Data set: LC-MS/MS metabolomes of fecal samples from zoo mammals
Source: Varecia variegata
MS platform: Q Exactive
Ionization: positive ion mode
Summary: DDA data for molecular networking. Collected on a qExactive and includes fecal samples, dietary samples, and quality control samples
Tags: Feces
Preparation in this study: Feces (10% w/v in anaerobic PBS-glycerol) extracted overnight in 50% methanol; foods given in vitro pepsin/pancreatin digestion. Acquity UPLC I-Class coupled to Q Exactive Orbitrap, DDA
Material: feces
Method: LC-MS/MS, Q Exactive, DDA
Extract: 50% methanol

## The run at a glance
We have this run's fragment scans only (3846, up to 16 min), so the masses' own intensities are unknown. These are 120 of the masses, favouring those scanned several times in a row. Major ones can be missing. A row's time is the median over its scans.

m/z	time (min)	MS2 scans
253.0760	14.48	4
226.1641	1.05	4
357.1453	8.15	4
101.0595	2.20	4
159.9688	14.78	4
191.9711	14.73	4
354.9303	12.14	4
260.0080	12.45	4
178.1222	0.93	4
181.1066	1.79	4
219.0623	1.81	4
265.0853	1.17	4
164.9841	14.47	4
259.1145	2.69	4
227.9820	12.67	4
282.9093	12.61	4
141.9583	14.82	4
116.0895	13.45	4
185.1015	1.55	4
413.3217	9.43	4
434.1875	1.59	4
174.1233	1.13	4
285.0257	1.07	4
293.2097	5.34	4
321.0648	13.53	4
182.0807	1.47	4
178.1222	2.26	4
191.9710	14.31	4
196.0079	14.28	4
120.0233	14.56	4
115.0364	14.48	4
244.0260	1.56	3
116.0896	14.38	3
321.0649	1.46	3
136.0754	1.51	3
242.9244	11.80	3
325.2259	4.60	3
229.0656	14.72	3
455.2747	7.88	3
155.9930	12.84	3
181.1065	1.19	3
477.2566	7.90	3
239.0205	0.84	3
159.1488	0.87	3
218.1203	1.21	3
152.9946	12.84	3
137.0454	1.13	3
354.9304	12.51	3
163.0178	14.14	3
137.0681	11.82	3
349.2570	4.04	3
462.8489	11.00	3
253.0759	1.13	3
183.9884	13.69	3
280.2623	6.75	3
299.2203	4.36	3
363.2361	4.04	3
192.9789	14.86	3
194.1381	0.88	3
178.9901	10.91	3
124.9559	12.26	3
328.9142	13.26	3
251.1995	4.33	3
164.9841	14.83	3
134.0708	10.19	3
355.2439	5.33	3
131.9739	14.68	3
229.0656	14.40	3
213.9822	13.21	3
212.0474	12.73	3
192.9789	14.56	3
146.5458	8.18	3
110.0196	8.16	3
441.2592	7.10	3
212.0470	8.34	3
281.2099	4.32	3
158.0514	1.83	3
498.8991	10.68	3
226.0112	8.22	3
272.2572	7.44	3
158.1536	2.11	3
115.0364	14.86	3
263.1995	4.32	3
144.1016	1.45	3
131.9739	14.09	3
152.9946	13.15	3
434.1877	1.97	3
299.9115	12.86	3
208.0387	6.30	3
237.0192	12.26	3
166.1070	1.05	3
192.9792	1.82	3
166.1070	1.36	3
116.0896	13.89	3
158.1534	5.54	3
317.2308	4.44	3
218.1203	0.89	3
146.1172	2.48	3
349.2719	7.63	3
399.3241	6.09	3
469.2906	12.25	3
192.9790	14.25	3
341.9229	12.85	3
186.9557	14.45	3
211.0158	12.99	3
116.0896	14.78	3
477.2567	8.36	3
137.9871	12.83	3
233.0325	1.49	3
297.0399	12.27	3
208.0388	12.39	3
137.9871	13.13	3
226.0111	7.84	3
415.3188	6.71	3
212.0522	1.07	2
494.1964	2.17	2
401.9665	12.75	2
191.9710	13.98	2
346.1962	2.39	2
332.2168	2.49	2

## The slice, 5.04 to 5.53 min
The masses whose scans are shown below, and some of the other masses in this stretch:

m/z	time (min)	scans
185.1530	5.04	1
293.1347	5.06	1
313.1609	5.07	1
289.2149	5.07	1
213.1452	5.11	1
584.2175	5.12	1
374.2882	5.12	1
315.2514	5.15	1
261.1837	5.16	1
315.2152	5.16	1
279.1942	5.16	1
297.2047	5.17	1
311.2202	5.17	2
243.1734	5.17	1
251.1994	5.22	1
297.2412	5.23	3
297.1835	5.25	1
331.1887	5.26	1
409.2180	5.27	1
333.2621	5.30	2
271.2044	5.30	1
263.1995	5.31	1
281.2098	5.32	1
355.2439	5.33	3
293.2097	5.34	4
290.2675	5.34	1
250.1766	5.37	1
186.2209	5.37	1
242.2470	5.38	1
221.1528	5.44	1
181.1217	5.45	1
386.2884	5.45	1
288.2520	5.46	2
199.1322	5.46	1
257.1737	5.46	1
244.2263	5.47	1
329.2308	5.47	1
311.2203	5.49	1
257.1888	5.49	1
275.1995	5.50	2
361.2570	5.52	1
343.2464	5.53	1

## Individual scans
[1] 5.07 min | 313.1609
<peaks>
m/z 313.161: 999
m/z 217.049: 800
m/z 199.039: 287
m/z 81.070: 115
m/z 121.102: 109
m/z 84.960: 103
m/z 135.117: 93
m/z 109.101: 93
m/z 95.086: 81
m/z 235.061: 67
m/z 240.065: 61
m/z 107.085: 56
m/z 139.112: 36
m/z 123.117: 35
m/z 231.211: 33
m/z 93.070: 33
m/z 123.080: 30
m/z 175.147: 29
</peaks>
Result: By mass alone: 135.117 C10H15+, 109.101 C8H13+, 107.085 C8H11+, 95.086 C7H11+, 81.070 C6H9+.

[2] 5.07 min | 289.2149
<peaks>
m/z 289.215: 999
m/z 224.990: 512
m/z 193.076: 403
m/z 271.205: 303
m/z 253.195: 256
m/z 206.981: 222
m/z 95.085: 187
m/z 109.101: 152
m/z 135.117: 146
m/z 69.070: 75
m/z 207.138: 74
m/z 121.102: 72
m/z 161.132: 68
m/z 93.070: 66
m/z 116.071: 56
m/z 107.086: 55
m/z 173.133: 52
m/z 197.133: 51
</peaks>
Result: Composition C19H29O2+; not identified further. Estimated probability 0.94.
Peak formulas, by exact mass:
  m/z 289.215 C19H29O2+ (precursor)
  m/z 271.205 C19H27O+ (loss of H2O)
  m/z 253.195 C19H25+ (loss of 2 H2O)
  m/z 207.138 C13H19O2+ (loss of C6H10)
  m/z 173.133 C13H17+
  m/z 161.132 C12H17+
  m/z 135.117 C10H15+
  m/z 121.102 C9H13+
  m/z 109.101 C8H13+
  m/z 107.086 C8H11+
  m/z 95.085 C7H11+
  m/z 93.070 C7H9+
  m/z 69.070 C5H9+

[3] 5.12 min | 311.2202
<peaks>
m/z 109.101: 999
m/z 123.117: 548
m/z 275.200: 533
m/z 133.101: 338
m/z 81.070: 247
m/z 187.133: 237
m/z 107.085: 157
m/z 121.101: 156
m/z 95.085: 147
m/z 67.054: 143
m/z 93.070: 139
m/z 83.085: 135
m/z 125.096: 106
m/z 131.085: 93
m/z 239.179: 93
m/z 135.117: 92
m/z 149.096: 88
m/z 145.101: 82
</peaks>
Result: Composition C18H31O4+; not identified further. Estimated probability 1.00.
Peak formulas, by exact mass:
  m/z 275.200 C18H27O2+ (loss of 2 H2O)
  m/z 239.179 C18H23+
  m/z 187.133 C10H19O3+
  m/z 149.096 C10H13O+
  m/z 145.101 C11H13+
  m/z 135.117 C10H15+
  m/z 133.101 C10H13+
  m/z 131.085 C10H11+
  m/z 125.096 C8H13O+
  m/z 123.117 C9H15+
  m/z 121.101 C9H13+
  m/z 109.101 C8H13+
  m/z 107.085 C8H11+
  m/z 95.085 C7H11+
  m/z 93.070 C7H9+
  m/z 83.085 C6H11+
  m/z 81.070 C6H9+
  m/z 67.054 C5H7+

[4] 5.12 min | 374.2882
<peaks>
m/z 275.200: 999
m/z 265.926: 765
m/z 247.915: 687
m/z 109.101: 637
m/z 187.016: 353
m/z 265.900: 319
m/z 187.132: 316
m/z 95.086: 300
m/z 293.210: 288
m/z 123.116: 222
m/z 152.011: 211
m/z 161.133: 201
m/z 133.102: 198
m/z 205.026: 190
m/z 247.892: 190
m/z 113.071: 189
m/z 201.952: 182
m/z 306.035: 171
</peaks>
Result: Best ion formula, uncertain: C20H40NO5+.

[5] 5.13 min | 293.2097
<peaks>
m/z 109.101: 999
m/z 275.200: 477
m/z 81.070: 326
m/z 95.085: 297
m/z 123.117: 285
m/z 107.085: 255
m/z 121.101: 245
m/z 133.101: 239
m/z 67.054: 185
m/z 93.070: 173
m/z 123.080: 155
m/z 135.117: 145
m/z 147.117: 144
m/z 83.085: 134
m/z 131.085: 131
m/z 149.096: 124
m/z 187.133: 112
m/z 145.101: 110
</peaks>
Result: Composition C18H29O3+; not identified further. Estimated probability 1.00. Likely class: Fatty Acyls.
Peak formulas, by exact mass:
  m/z 275.200 C18H27O2+ (loss of H2O)
  m/z 187.133 C10H19O3+
  m/z 149.096 C10H13O+
  m/z 147.117 C11H15+
  m/z 145.101 C11H13+
  m/z 135.117 C10H15+
  m/z 133.101 C10H13+
  m/z 131.085 C10H11+
  m/z 123.117 C9H15+
  m/z 123.080 C8H11O+
  m/z 121.101 C9H13+
  m/z 109.101 C8H13+
  m/z 107.085 C8H11+
  m/z 95.085 C7H11+
  m/z 93.070 C7H9+
  m/z 83.085 C6H11+
  m/z 81.070 C6H9+
  m/z 67.054 C5H7+

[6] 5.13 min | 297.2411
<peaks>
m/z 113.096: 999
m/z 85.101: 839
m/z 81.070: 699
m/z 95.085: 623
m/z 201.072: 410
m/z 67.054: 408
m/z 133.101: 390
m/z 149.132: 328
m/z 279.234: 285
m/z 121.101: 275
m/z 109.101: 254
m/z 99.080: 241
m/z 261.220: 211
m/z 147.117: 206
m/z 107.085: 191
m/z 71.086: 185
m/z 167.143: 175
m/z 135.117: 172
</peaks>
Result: Composition C18H33O3+; not identified further. Estimated probability 1.00. Likely class: Fatty Acyls.
Peak formulas, by exact mass:
  m/z 261.220 C18H29O+ (loss of 2 H2O)
  m/z 167.143 C11H19O+
  m/z 149.132 C11H17+
  m/z 147.117 C11H15+
  m/z 135.117 C10H15+
  m/z 133.101 C10H13+
  m/z 121.101 C9H13+
  m/z 113.096 C7H13O+
  m/z 109.101 C8H13+
  m/z 107.085 C8H11+
  m/z 99.080 C6H11O+
  m/z 95.085 C7H11+
  m/z 85.101 C6H13+
  m/z 81.070 C6H9+
  m/z 71.086 C5H11+
  m/z 67.054 C5H7+

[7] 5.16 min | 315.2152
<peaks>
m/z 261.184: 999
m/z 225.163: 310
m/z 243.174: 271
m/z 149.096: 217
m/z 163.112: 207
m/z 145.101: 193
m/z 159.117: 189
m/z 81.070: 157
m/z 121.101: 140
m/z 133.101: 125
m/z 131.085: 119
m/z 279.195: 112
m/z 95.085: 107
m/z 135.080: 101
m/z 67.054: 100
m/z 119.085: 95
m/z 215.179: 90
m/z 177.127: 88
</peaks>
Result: Ion C17H31O5+, likely [M+H]+ of C17H30O5; structure open. Estimated probability 0.96.
Peak formulas, by exact mass:
  m/z 279.195 C17H27O3+ (loss of 2 H2O)
  m/z 261.184 C17H25O2+ (loss of 3 H2O)
  m/z 243.174 C17H23O+
  m/z 225.163 C17H21+
  m/z 215.179 C16H23+
  m/z 163.112 C11H15O+
  m/z 159.117 C12H15+
  m/z 149.096 C10H13O+
  m/z 145.101 C11H13+
  m/z 135.080 C9H11O+
  m/z 133.101 C10H13+
  m/z 131.085 C10H11+
  m/z 121.101 C9H13+
  m/z 119.085 C9H11+
  m/z 95.085 C7H11+
  m/z 81.070 C6H9+
  m/z 67.054 C5H7+

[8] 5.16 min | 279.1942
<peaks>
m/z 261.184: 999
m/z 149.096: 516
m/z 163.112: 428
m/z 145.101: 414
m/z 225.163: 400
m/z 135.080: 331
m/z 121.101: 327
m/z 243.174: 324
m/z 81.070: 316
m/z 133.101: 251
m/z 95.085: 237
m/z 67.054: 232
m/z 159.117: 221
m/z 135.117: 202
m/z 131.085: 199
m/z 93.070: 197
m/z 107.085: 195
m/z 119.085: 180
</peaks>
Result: Comes out with scan 7, and the two masses fit one molecule, C17H30O5, as [M+H]+ there and [M+H-2H2O]+ here. That would make the ion C17H27O3+.
Peak formulas, by exact mass:
  m/z 261.184 C17H25O2+ (loss of H2O)
  m/z 243.174 C17H23O+ (loss of 2 H2O)
  m/z 225.163 C17H21+ (loss of 3 H2O)
  m/z 163.112 C11H15O+
  m/z 159.117 C12H15+
  m/z 149.096 C10H13O+
  m/z 145.101 C11H13+
  m/z 135.117 C10H15+
  m/z 135.080 C9H11O+
  m/z 133.101 C10H13+
  m/z 131.085 C10H11+
  m/z 121.101 C9H13+
  m/z 119.085 C9H11+
  m/z 107.085 C8H11+
  m/z 95.085 C7H11+
  m/z 93.070 C7H9+
  m/z 81.070 C6H9+
  m/z 67.054 C5H7+

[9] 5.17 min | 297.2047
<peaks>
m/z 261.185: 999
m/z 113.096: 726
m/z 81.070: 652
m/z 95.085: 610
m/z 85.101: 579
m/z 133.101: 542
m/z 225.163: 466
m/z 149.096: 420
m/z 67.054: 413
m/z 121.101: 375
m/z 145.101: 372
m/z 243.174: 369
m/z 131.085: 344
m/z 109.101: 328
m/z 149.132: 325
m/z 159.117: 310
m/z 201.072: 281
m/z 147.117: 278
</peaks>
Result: Comes out with scan 7, and together they fit one molecule, C17H30O5, as [M+H]+ there and [M+H-H2O]+ here. The ion is then C17H29O4+.
Peak formulas, by exact mass:
  m/z 261.185 C17H25O2+ (loss of 2 H2O)
  m/z 243.174 C17H23O+ (loss of 3 H2O)
  m/z 225.163 C17H21+
  m/z 159.117 C12H15+
  m/z 149.132 C11H17+
  m/z 149.096 C10H13O+
  m/z 147.117 C11H15+
  m/z 145.101 C11H13+
  m/z 133.101 C10H13+
  m/z 131.085 C10H11+
  m/z 121.101 C9H13+
  m/z 109.101 C8H13+
  m/z 95.085 C7H11+
  m/z 81.070 C6H9+
  m/z 67.054 C5H7+

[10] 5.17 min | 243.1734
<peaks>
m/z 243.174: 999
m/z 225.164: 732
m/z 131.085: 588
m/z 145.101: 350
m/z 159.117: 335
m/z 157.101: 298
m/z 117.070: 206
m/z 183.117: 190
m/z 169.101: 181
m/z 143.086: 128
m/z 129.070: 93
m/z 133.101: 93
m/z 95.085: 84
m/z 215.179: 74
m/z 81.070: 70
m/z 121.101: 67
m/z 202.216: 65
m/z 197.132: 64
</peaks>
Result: Composition C17H23O+; not identified further. Estimated probability 1.00.
Peak formulas, by exact mass:
  m/z 243.174 C17H23O+ (precursor)
  m/z 225.164 C17H21+ (loss of H2O)
  m/z 215.179 C16H23+ (loss of CO)
  m/z 197.132 C15H17+ (loss of C2H6O)
  m/z 183.117 C14H15+ (loss of C3H8O)
  m/z 169.101 C13H13+ (loss of C4H10O)
  m/z 159.117 C12H15+ (loss of C5H8O)
  m/z 157.101 C12H13+ (loss of C5H10O)
  m/z 145.101 C11H13+ (loss of C6H10O)
  m/z 143.086 C11H11+
  m/z 133.101 C10H13+
  m/z 131.085 C10H11+
  m/z 129.070 C10H9+
  m/z 121.101 C9H13+
  m/z 117.070 C9H9+
  m/z 95.085 C7H11+
  m/z 81.070 C6H9+

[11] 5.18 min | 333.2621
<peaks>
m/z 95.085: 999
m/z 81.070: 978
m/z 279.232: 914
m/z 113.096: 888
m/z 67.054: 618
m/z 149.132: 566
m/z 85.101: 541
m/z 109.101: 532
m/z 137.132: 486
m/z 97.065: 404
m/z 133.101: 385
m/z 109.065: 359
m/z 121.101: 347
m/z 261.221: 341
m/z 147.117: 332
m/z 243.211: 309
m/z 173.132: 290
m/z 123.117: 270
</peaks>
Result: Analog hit: FA 18:1;O2 | [M+H]+ | delta +18.0106 | +H2O. Ion formula C18H37O5+. Likely change: water added: a hydrated form, or a less dehydrated ion of the same compound. The link is tentative.
Peak formulas, by exact mass:
  m/z 279.232 C18H31O2+ (loss of 3 H2O)
  m/z 261.221 C18H29O+
  m/z 243.211 C18H27+
  m/z 173.132 C13H17+
  m/z 149.132 C11H17+
  m/z 147.117 C11H15+
  m/z 137.132 C10H17+
  m/z 133.101 C10H13+
  m/z 123.117 C9H15+
  m/z 121.101 C9H13+
  m/z 113.096 C7H13O+
  m/z 109.101 C8H13+
  m/z 109.065 C7H9O+
  m/z 97.065 C6H9O+
  m/z 95.085 C7H11+
  m/z 85.101 C6H13+
  m/z 81.070 C6H9+
  m/z 67.054 C5H7+

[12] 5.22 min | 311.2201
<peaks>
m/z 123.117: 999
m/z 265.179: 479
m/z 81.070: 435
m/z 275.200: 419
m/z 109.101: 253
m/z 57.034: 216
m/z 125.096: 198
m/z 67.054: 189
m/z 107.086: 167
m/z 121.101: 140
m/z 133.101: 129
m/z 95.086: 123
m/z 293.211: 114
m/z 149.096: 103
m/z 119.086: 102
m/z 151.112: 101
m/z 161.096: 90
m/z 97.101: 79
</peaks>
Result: Composition C18H31O4+; not identified further. Estimated probability 1.00.
Peak formulas, by exact mass:
  m/z 293.211 C18H29O3+ (loss of H2O)
  m/z 275.200 C18H27O2+ (loss of 2 H2O)
  m/z 265.179 C16H25O3+ (loss of C2H6O)
  m/z 161.096 C11H13O+
  m/z 151.112 C10H15O+
  m/z 149.096 C10H13O+
  m/z 133.101 C10H13+
  m/z 125.096 C8H13O+
  m/z 123.117 C9H15+
  m/z 121.101 C9H13+
  m/z 119.086 C9H11+
  m/z 109.101 C8H13+
  m/z 107.086 C8H11+
  m/z 97.101 C7H13+
  m/z 95.086 C7H11+
  m/z 81.070 C6H9+
  m/z 67.054 C5H7+
  m/z 57.034 C3H5O+

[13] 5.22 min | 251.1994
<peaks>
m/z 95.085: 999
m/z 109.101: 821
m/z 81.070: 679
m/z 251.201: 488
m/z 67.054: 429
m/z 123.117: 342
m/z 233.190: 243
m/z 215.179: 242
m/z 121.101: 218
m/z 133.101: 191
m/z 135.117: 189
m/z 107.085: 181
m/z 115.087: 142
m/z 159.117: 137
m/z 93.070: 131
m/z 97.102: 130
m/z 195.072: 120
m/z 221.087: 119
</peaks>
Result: Composition C16H27O2+; not identified further. Estimated probability 1.00. Likely class: Fatty Acyls.
Peak formulas, by exact mass:
  m/z 251.201 C16H27O2+ (precursor)
  m/z 233.190 C16H25O+ (loss of H2O)
  m/z 215.179 C16H23+ (loss of 2 H2O)
  m/z 135.117 C10H15+
  m/z 133.101 C10H13+
  m/z 123.117 C9H15+
  m/z 121.101 C9H13+
  m/z 109.101 C8H13+
  m/z 107.085 C8H11+
  m/z 97.102 C7H13+
  m/z 95.085 C7H11+
  m/z 93.070 C7H9+
  m/z 81.070 C6H9+
  m/z 67.054 C5H7+

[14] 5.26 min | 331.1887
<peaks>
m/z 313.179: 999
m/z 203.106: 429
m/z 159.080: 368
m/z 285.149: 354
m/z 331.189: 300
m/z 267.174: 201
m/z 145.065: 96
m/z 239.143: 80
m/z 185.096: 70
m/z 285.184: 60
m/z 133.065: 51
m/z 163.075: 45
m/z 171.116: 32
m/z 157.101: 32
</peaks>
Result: Composition C20H27O4+; not identified further. Estimated probability 1.00. Likely class: Prenol lipids.
Peak formulas, by exact mass:
  m/z 331.189 C20H27O4+ (precursor)
  m/z 313.179 C20H25O3+ (loss of H2O)
  m/z 285.184 C19H25O2+ (loss of CH2O2)
  m/z 285.149 C18H21O3+ (loss of C2H6O)
  m/z 267.174 C19H23O+ (loss of CH2O2 + H2O)
  m/z 239.143 C17H19O+ (loss of C3H8O3)
  m/z 203.106 C13H15O2+
  m/z 185.096 C13H13O+
  m/z 163.075 C10H11O2+
  m/z 159.080 C11H11O+
  m/z 145.065 C10H9O+
  m/z 133.065 C9H9O+

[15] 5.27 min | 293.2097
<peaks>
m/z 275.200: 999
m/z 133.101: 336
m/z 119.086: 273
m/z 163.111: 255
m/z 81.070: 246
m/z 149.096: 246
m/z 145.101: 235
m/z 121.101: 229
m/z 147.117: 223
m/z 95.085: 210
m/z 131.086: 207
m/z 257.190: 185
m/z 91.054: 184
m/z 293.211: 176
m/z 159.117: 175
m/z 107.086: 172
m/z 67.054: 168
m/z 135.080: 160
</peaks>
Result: Composition C18H29O3+; not identified further. Estimated probability 0.99. Likely class: Fatty Acyls.
Peak formulas, by exact mass:
  m/z 293.211 C18H29O3+ (precursor)
  m/z 275.200 C18H27O2+ (loss of H2O)
  m/z 257.190 C18H25O+ (loss of 2 H2O)
  m/z 163.111 C11H15O+
  m/z 159.117 C12H15+
  m/z 149.096 C10H13O+
  m/z 147.117 C11H15+
  m/z 145.101 C11H13+
  m/z 135.080 C9H11O+
  m/z 133.101 C10H13+
  m/z 131.086 C10H11+
  m/z 121.101 C9H13+
  m/z 119.086 C9H11+
  m/z 107.086 C8H11+
  m/z 95.085 C7H11+
  m/z 91.054 C7H7+
  m/z 81.070 C6H9+
  m/z 67.054 C5H7+
Structure candidates for C18H28O3 [M+H]+, most likely first:
  FA 18:4+1O, CCC=CCC1C(=O)C=CC1CCCCCCCC(=O)O, p=0.10
  10-OPDA, CCC=CCC1C=CC(=O)C1CCCCCCCC(=O)O, p=0.04
  other, p=0.86

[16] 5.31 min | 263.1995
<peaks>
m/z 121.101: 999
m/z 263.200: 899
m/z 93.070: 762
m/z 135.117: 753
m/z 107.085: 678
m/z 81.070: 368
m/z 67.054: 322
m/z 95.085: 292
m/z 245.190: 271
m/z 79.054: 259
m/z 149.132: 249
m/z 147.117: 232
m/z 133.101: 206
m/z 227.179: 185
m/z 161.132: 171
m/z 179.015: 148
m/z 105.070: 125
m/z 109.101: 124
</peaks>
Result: Composition C17H27O2+; not identified further. Estimated probability 1.00.
Peak formulas, by exact mass:
  m/z 263.200 C17H27O2+ (precursor)
  m/z 245.190 C17H25O+ (loss of H2O)
  m/z 227.179 C17H23+ (loss of 2 H2O)
  m/z 161.132 C12H17+
  m/z 149.132 C11H17+
  m/z 147.117 C11H15+
  m/z 135.117 C10H15+
  m/z 133.101 C10H13+
  m/z 121.101 C9H13+
  m/z 109.101 C8H13+
  m/z 107.085 C8H11+
  m/z 105.070 C8H9+
  m/z 95.085 C7H11+
  m/z 93.070 C7H9+
  m/z 81.070 C6H9+
  m/z 79.054 C6H7+
  m/z 67.054 C5H7+

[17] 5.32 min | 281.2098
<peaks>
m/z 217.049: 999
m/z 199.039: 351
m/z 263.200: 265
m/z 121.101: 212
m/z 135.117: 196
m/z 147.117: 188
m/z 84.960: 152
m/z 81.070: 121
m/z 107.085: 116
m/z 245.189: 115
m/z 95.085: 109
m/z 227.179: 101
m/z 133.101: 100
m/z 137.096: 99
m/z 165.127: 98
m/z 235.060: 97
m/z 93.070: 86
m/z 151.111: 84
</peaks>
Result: Composition C17H29O3+; not identified further. Estimated probability 1.00.
Peak formulas, by exact mass:
  m/z 263.200 C17H27O2+ (loss of H2O)
  m/z 245.189 C17H25O+ (loss of 2 H2O)
  m/z 227.179 C17H23+ (loss of 3 H2O)
  m/z 165.127 C11H17O+
  m/z 151.111 C10H15O+
  m/z 147.117 C11H15+
  m/z 137.096 C9H13O+
  m/z 135.117 C10H15+
  m/z 133.101 C10H13+
  m/z 121.101 C9H13+
  m/z 107.085 C8H11+
  m/z 95.085 C7H11+
  m/z 93.070 C7H9+
  m/z 81.070 C6H9+

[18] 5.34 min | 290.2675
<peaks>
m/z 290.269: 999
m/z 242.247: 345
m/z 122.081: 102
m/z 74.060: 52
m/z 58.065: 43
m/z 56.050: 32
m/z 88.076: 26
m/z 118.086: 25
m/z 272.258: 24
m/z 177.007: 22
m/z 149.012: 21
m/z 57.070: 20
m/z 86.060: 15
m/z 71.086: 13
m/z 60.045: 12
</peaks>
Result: Ion C16H36NO3+, likely [M+H]+ of C16H35NO3; structure open. Estimated probability 0.89. Likely class: Organonitrogen compounds.
Peak formulas, by exact mass:
  m/z 290.269 C16H36NO3+ (precursor)
  m/z 272.258 C16H34NO2+ (loss of H2O)
  m/z 242.247 C15H32NO+ (loss of CH4O2)
  m/z 122.081 C4H12NO3+
  m/z 118.086 C5H12NO2+
  m/z 88.076 C4H10NO+
  m/z 86.060 C4H8NO+
  m/z 74.060 C3H8NO+
  m/z 58.065 C3H8N+
  m/z 57.070 C4H9+
  m/z 56.050 C3H6N+
Structure candidates for C16H35NO3 [M+H]+, most likely first:
  N,N-bis(2-hydroxyethyl)dodecan-1-amine oxide, CCCCCCCCCCCC[N+]([O-])(CCO)CCO, p=0.49
  other, p=0.51

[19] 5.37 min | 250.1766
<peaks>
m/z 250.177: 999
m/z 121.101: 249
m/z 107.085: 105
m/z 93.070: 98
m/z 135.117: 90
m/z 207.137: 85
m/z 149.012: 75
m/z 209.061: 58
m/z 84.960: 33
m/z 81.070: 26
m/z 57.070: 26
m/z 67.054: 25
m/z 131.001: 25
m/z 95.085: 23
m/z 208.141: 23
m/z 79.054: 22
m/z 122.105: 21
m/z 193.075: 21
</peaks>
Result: Composition C13H25NNaO2+; not identified further. This ion alone may not settle the call. Estimated probability 0.96.
Peak formulas, by exact mass:
  m/z 250.177 C13H25NNaO2+ (precursor)
  m/z 135.117 C10H15+
  m/z 121.101 C9H13+
  m/z 107.085 C8H11+
  m/z 95.085 C7H11+
  m/z 93.070 C7H9+
  m/z 81.070 C6H9+
  m/z 79.054 C6H7+
  m/z 67.054 C5H7+
  m/z 57.070 C4H9+

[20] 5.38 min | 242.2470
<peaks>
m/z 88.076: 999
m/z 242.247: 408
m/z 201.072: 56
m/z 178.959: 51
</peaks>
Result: Ion C15H32NO+, likely [M+H]+ of C15H31NO; structure open. Estimated probability 0.95.
Peak formulas, by exact mass:
  m/z 242.247 C15H32NO+ (precursor)
  m/z 88.076 C4H10NO+

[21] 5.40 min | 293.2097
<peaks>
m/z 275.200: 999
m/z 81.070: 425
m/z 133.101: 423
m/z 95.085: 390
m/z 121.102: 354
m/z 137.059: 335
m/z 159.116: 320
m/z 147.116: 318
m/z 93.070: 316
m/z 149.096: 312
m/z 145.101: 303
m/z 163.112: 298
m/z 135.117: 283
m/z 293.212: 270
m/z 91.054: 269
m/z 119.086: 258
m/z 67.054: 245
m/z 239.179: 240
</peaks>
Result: Composition C18H29O3+; not identified further. Estimated probability 0.99. Likely class: Fatty Acyls.
Peak formulas, by exact mass:
  m/z 293.212 C18H29O3+ (precursor)
  m/z 275.200 C18H27O2+ (loss of H2O)
  m/z 239.179 C18H23+ (loss of 3 H2O)
  m/z 163.112 C11H15O+
  m/z 159.116 C12H15+
  m/z 149.096 C10H13O+
  m/z 147.116 C11H15+
  m/z 145.101 C11H13+
  m/z 137.059 C8H9O2+
  m/z 135.117 C10H15+
  m/z 133.101 C10H13+
  m/z 121.102 C9H13+
  m/z 119.086 C9H11+
  m/z 95.085 C7H11+
  m/z 93.070 C7H9+
  m/z 91.054 C7H7+
  m/z 81.070 C6H9+
  m/z 67.054 C5H7+
Structure candidates for C18H28O3 [M+H]+, most likely first:
  FA 18:4+1O, CCC=CCC1C(=O)C=CC1CCCCCCCC(=O)O, p=0.10
  other, p=0.90

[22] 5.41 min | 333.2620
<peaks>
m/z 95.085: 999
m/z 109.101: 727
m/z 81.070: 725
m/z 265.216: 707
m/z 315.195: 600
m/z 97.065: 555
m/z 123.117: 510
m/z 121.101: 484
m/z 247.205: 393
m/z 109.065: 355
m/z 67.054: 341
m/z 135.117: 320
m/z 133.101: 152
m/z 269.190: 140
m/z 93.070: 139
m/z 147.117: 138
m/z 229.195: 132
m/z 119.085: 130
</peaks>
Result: Ion C18H37O5+, likely [M+H]+ of C18H36O5; structure open. Estimated probability 0.93. Likely class: Fatty Acyls.
Peak formulas, by exact mass:
  m/z 265.216 C17H29O2+
  m/z 247.205 C17H27O+
  m/z 229.195 C17H25+
  m/z 147.117 C11H15+
  m/z 135.117 C10H15+
  m/z 133.101 C10H13+
  m/z 123.117 C9H15+
  m/z 121.101 C9H13+
  m/z 119.085 C9H11+
  m/z 109.101 C8H13+
  m/z 109.065 C7H9O+
  m/z 97.065 C6H9O+
  m/z 95.085 C7H11+
  m/z 93.070 C7H9+
  m/z 81.070 C6H9+
  m/z 67.054 C5H7+

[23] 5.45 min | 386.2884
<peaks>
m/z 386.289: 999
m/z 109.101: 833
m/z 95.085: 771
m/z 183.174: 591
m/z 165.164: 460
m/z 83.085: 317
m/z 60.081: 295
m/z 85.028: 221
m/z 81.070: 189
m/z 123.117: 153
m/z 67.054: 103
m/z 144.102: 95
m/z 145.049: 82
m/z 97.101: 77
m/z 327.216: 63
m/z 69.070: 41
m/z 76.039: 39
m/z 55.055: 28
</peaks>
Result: Composition C21H40NO5+; not identified further. Estimated probability 1.00.
Peak formulas, by exact mass:
  m/z 386.289 C21H40NO5+ (precursor)
  m/z 327.216 C18H31O5+ (loss of C3H9N)
  m/z 183.174 C12H23O+
  m/z 165.164 C12H21+
  m/z 145.049 C6H9O4+
  m/z 144.102 C7H14NO2+
  m/z 123.117 C9H15+
  m/z 109.101 C8H13+
  m/z 97.101 C7H13+
  m/z 95.085 C7H11+
  m/z 85.028 C4H5O2+
  m/z 83.085 C6H11+
  m/z 81.070 C6H9+
  m/z 76.039 C2H6NO2+
  m/z 69.070 C5H9+
  m/z 67.054 C5H7+
  m/z 60.081 C3H10N+

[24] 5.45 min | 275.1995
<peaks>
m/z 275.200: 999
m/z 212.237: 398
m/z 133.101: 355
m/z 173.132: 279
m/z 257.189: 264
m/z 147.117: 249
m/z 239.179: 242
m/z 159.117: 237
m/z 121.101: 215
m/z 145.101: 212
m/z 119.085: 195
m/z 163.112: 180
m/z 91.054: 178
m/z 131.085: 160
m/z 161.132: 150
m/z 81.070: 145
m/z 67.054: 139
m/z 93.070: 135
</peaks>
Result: Composition C18H27O2+; not identified further. Estimated probability 1.00. Likely class: Fatty Acyls. Possibly formed in the source.
Peak formulas, by exact mass:
  m/z 275.200 C18H27O2+ (precursor)
  m/z 257.189 C18H25O+ (loss of H2O)
  m/z 239.179 C18H23+ (loss of 2 H2O)
  m/z 173.132 C13H17+
  m/z 163.112 C11H15O+
  m/z 161.132 C12H17+
  m/z 159.117 C12H15+
  m/z 147.117 C11H15+
  m/z 145.101 C11H13+
  m/z 133.101 C10H13+
  m/z 131.085 C10H11+
  m/z 121.101 C9H13+
  m/z 119.085 C9H11+
  m/z 93.070 C7H9+
  m/z 91.054 C7H7+
  m/z 81.070 C6H9+
  m/z 67.054 C5H7+

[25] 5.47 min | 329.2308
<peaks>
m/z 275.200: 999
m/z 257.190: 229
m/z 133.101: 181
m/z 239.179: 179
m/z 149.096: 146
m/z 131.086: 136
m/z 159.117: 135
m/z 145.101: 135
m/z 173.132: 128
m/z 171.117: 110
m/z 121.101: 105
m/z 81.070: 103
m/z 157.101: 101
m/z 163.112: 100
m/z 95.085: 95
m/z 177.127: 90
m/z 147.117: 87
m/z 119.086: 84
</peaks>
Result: Best ion formula, uncertain: C18H33O5+. Estimated probability 0.79.
Peak formulas, by exact mass:
  m/z 275.200 C18H27O2+ (loss of 3 H2O)
  m/z 257.190 C18H25O+
  m/z 239.179 C18H23+
  m/z 177.127 C12H17O+
  m/z 173.132 C13H17+
  m/z 171.117 C13H15+
  m/z 163.112 C11H15O+
  m/z 159.117 C12H15+
  m/z 157.101 C12H13+
  m/z 149.096 C10H13O+
  m/z 147.117 C11H15+
  m/z 145.101 C11H13+
  m/z 133.101 C10H13+
  m/z 131.086 C10H11+
  m/z 121.101 C9H13+
  m/z 119.086 C9H11+
  m/z 95.085 C7H11+
  m/z 81.070 C6H9+

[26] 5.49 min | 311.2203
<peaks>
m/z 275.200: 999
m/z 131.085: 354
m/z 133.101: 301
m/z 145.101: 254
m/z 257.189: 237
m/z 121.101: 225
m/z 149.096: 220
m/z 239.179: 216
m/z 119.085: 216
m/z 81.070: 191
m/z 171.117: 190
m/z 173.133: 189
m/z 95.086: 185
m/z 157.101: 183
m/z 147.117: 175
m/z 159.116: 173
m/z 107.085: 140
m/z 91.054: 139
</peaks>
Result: Composition C18H31O4+; not identified further. Estimated probability 1.00. Likely class: Fatty Acyls.
Peak formulas, by exact mass:
  m/z 275.200 C18H27O2+ (loss of 2 H2O)
  m/z 257.189 C18H25O+ (loss of 3 H2O)
  m/z 239.179 C18H23+
  m/z 171.117 C13H15+
  m/z 159.116 C12H15+
  m/z 157.101 C12H13+
  m/z 149.096 C10H13O+
  m/z 147.117 C11H15+
  m/z 145.101 C11H13+
  m/z 133.101 C10H13+
  m/z 131.085 C10H11+
  m/z 121.101 C9H13+
  m/z 119.085 C9H11+
  m/z 107.085 C8H11+
  m/z 95.086 C7H11+
  m/z 91.054 C7H7+
  m/z 81.070 C6H9+

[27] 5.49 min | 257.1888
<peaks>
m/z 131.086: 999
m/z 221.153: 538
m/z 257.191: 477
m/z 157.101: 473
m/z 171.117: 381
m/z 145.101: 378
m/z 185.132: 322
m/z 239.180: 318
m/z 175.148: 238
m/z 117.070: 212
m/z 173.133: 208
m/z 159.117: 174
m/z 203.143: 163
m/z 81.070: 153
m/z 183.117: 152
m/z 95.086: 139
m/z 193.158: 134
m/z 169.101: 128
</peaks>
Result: Composition C18H25O+; not identified further. Estimated probability 1.00.
Peak formulas, by exact mass:
  m/z 257.191 C18H25O+ (precursor)
  m/z 239.180 C18H23+ (loss of H2O)
  m/z 203.143 C14H19O+ (loss of C4H6)
  m/z 193.158 C13H21O+ (loss of C5H4)
  m/z 185.132 C14H17+ (loss of C4H8O)
  m/z 183.117 C14H15+ (loss of C4H10O)
  m/z 175.148 C13H19+ (loss of C5H6O)
  m/z 173.133 C13H17+ (loss of C5H8O)
  m/z 171.117 C13H15+ (loss of C5H10O)
  m/z 169.101 C13H13+ (loss of C5H12O)
  m/z 159.117 C12H15+ (loss of C6H10O)
  m/z 157.101 C12H13+
  m/z 145.101 C11H13+
  m/z 131.086 C10H11+
  m/z 117.070 C9H9+
  m/z 95.086 C7H11+
  m/z 81.070 C6H9+

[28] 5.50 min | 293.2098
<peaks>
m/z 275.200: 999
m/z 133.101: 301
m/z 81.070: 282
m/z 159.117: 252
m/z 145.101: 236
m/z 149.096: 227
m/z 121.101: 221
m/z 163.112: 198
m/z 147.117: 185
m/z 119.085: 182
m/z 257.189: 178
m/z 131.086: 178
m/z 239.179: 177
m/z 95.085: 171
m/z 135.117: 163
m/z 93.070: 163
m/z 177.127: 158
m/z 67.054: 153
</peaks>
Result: Composition C18H29O3+; not identified further. Estimated probability 0.99.
Peak formulas, by exact mass:
  m/z 275.200 C18H27O2+ (loss of H2O)
  m/z 257.189 C18H25O+ (loss of 2 H2O)
  m/z 239.179 C18H23+ (loss of 3 H2O)
  m/z 177.127 C12H17O+
  m/z 163.112 C11H15O+
  m/z 159.117 C12H15+
  m/z 149.096 C10H13O+
  m/z 147.117 C11H15+
  m/z 145.101 C11H13+
  m/z 135.117 C10H15+
  m/z 133.101 C10H13+
  m/z 131.086 C10H11+
  m/z 121.101 C9H13+
  m/z 119.085 C9H11+
  m/z 95.085 C7H11+
  m/z 93.070 C7H9+
  m/z 81.070 C6H9+
  m/z 67.054 C5H7+

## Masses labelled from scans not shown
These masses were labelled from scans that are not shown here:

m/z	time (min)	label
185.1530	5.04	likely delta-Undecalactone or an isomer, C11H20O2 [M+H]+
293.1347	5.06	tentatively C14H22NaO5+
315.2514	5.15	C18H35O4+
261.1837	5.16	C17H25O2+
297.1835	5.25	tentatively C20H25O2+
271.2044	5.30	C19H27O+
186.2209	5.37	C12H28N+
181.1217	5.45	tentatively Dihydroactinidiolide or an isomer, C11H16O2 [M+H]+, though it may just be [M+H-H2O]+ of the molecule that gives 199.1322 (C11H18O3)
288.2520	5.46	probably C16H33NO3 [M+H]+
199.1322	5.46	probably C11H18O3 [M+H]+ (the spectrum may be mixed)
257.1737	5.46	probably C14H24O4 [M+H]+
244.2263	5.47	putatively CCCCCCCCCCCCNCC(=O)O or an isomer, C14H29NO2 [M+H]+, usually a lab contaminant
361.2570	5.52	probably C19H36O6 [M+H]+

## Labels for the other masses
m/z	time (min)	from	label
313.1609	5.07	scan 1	unknown
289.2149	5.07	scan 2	C19H29O2+
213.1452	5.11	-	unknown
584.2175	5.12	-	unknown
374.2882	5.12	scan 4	tentatively C20H40NO5+
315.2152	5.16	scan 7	probably C17H30O5 [M+H]+
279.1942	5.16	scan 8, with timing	probably [M+H-2H2O]+ of the molecule that gives 315.2152 (C17H30O5)
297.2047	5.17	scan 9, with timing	probably [M+H-H2O]+ of the molecule that gives 315.2152 (C17H30O5)
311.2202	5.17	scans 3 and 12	C18H31O4+
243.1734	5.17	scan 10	C17H23O+
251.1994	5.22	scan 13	C16H27O2+
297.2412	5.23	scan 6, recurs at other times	C18H33O3+ (perhaps background, or a peak's tail)
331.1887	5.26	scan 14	C20H27O4+
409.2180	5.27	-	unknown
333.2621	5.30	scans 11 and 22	probably C18H36O5 [M+H]+
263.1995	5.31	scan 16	C17H27O2+
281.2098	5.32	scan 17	C17H29O3+
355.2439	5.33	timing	probably [M+Na]+ of the molecule that gives 333.2621 (C18H36O5)
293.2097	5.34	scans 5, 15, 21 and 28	C18H29O3+
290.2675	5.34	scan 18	probably C16H35NO3 [M+H]+
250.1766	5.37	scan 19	probably C13H25NNaO2+
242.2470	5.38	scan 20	probably C15H31NO [M+H]+
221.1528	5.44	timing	probably [M+H-2H2O]+ of the molecule that gives 257.1737 (C14H24O4)
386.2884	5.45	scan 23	C21H40NO5+
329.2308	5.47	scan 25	tentatively C18H33O5+
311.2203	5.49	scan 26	C18H31O4+
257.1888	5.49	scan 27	C18H25O+
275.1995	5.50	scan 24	C18H27O2+
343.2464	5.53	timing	probably [M+H-H2O]+ of the molecule that gives 361.2570 (C19H36O6)

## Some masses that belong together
- At 5.16 min, 3 masses probably come from one molecule, C17H30O5: 315.2152 [M+H]+, 297.2047 [M+H-H2O]+ and 279.1942 [M+H-2H2O]+.
- At 5.30 min, 2 masses probably come from one molecule, C18H36O5: 333.2621 [M+H]+ and 355.2439 [M+Na]+.
- At 5.46 min, 2 masses probably come from one molecule, C14H24O4: 257.1737 [M+H]+ and 221.1528 [M+H-2H2O]+.
- At 5.52 min, 2 masses probably come from one molecule, C19H36O6: 361.2570 [M+H]+ and 343.2464 [M+H-H2O]+.